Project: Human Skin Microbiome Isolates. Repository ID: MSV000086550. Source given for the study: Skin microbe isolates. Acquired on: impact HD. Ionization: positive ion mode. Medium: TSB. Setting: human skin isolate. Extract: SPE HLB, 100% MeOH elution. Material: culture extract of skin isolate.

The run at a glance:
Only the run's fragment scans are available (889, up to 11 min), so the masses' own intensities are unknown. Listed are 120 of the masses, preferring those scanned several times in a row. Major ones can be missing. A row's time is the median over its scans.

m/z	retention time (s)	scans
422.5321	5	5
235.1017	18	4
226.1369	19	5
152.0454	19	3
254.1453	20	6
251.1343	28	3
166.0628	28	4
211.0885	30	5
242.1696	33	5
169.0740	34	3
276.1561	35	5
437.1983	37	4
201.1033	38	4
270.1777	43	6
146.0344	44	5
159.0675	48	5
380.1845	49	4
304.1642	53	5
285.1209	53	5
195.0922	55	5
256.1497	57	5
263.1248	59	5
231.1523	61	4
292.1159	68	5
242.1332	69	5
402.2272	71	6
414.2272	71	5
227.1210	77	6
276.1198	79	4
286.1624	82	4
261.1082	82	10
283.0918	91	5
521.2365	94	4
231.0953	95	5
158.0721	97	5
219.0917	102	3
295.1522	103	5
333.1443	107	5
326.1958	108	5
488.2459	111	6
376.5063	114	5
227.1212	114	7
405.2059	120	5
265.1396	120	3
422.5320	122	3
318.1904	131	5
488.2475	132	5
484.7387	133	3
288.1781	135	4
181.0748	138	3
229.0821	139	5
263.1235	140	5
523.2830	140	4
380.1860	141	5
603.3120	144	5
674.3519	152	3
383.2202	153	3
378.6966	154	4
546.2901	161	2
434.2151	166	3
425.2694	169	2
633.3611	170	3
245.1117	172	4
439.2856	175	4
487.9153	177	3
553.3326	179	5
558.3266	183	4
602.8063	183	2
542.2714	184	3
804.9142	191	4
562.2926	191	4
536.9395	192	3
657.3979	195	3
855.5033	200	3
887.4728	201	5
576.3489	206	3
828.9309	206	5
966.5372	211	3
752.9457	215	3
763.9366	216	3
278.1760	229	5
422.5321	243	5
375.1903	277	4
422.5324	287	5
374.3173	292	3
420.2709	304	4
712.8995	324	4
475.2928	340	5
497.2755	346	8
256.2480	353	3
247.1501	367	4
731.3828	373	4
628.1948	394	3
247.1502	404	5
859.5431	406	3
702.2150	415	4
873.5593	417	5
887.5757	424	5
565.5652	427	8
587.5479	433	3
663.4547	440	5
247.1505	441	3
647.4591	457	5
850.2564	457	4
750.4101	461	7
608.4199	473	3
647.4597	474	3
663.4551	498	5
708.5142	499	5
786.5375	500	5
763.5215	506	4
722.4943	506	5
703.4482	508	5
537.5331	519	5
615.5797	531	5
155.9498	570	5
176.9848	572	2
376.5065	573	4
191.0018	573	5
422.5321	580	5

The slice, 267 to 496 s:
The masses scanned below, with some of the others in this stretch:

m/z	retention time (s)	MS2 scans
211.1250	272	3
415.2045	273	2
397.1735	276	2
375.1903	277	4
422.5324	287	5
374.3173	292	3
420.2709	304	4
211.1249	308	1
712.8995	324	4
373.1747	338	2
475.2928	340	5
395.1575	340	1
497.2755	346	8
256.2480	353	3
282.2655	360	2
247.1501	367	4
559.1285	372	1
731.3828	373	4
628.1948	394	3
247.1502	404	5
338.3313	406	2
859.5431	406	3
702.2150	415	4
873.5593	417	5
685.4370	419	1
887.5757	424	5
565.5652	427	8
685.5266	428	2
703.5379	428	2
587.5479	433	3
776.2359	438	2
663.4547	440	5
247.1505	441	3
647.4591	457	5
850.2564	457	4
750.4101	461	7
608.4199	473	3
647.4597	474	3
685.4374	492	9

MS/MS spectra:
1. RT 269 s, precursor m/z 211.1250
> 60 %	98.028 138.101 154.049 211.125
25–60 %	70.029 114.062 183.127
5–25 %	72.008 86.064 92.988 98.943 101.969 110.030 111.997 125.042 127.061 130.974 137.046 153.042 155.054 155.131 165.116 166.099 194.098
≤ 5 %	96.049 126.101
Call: No formula scored well. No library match.

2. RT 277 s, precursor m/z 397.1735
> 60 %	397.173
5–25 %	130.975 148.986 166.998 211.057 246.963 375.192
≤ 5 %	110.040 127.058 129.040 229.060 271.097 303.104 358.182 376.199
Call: Best ion formula, uncertain: C20H26N2NaO5+. A better scan would help confirm this.

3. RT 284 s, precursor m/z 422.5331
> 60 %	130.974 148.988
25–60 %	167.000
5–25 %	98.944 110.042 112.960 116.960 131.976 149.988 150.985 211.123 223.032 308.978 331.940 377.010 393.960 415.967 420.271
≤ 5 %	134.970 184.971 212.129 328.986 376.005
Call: Likely inorganic or metal-containing ion. (p = 0.80)

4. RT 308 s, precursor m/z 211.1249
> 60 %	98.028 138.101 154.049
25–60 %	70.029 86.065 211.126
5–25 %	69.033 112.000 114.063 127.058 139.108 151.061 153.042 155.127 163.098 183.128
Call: No formula scored well. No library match.

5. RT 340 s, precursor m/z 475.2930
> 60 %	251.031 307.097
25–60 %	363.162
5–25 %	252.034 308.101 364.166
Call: Best ion formula, uncertain: C26H35N8O+. This ion alone may not settle the call. Some main peaks are unassigned, so the spectrum may be mixed.

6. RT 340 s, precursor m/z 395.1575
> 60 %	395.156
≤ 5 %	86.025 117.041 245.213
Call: Best ion formula, uncertain: C20H24N2NaO5+. A better scan would help confirm this.

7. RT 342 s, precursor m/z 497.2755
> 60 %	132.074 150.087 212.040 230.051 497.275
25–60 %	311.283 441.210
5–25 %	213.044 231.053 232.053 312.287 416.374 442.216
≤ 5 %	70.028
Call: Best ion formula, uncertain: C26H34N8NaO+. A better scan would help confirm this.

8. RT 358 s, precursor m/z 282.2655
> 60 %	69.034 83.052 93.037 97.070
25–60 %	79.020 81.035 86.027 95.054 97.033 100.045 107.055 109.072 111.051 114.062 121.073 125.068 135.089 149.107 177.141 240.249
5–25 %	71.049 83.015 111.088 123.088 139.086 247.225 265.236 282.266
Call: By mass alone: 71.049 C4H7O+, 69.034 C4H5O+. No formula scored well. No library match.

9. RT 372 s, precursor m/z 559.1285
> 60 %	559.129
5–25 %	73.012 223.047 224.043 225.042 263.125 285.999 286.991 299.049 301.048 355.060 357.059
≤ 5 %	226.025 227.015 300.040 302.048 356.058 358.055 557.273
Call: Best ion formula, uncertain: C26H25ClN6NaO3S+. A better scan would help confirm this. (p = 0.69).
Ranked candidates for C26H25ClN6O3S [M+Na]+: N#CCCN(C1CCCC1)S(=O)(=O)c1ccc(Nc2ncc3c(n2)-c2ccc(Cl)cc2NC(=O)C3)cc1 (0.08); [C-]#[N+]CCN(C1CCCC1)S(=O)(=O)c1ccc(Nc2ncc3c(n2)-c2ccc(Cl)cc2NC(=O)C3)cc1 (0.03); none of these (0.89)
Peak formulas, by exact mass: 559.129 C26H25ClN6NaO3S+ (precursor); 357.059 C22H13O3S+; 285.999 C11H6ClN3NaO3+; 227.015 C8H8ClN4S+; 224.043 C10H7N3NaO2+; 223.047 C6H9ClN6Na+; 73.012 C3H5S+

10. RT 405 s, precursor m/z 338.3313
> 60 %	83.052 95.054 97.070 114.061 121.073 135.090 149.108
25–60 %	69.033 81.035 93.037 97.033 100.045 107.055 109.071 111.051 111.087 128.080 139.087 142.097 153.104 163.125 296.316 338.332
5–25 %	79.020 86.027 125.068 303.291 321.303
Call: By mass alone: 69.033 C4H5O+. No formula scored well. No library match.

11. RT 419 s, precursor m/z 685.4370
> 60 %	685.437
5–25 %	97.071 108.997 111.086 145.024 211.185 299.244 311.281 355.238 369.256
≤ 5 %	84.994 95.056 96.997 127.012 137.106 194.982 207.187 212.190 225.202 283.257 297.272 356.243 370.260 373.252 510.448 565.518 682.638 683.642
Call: Ion formula C42H63NaO4P+; adduct and structure open. This ion alone may not settle the call.

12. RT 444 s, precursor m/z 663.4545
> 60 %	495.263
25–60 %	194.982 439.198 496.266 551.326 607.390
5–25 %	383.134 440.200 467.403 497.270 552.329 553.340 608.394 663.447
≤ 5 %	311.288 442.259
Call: Ion formula C42H64O4P+; adduct and structure open. A better scan would help confirm this.

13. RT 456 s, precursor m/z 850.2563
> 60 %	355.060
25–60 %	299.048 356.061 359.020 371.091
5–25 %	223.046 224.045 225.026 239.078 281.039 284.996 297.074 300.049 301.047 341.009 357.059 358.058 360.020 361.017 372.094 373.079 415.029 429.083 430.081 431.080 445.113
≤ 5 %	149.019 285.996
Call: Best ion formula, uncertain: C42H44NO18+. This ion alone may not settle the call. (p = 0.82).
Peak formulas, by exact mass: 445.113 C22H21O10+; 429.083 C21H17O10+; 415.029 C19H11O11+; 371.091 C23H15O5+; 284.996 C6H7NO12+•; 223.046 C7H11O8+

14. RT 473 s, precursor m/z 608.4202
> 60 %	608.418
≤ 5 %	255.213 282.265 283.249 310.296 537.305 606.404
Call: Best ion formula, uncertain: C31H64NO6P2+. A better scan would help confirm this.

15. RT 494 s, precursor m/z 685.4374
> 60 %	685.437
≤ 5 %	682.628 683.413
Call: Ion formula C42H63NaO4P+; adduct and structure open. This ion alone may not settle the call.

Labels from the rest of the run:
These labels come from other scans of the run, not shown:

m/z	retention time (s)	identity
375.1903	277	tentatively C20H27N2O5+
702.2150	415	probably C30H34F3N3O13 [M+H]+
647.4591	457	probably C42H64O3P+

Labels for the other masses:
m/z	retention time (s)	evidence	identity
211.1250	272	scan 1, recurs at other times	not assigned (perhaps background, or a peak's tail)
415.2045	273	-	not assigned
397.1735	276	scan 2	tentatively C20H26N2NaO5+
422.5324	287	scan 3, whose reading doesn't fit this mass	not assigned
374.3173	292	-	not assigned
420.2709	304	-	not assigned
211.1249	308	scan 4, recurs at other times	not assigned (perhaps background, or a peak's tail)
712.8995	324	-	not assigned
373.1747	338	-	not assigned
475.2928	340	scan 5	tentatively C26H35N8O+ (the spectrum may be mixed)
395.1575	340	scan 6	tentatively C20H24N2NaO5+
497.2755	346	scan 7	tentatively C26H34N8NaO+
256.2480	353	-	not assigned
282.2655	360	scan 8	not assigned
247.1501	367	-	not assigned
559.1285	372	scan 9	tentatively C26H25ClN6NaO3S+
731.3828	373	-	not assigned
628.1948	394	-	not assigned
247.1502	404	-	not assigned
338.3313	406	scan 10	not assigned
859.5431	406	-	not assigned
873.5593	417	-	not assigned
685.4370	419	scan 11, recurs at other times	probably C42H63NaO4P+ (perhaps background, or a peak's tail)
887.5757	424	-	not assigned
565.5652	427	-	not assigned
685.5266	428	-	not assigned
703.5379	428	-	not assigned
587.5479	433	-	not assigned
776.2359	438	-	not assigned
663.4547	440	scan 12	probably C42H64O4P+
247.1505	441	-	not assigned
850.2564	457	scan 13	tentatively C42H44NO18+
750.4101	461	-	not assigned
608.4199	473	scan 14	tentatively C31H64NO6P2+
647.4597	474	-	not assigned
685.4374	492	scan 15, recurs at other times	probably C42H63NaO4P+ (perhaps background, or a peak's tail)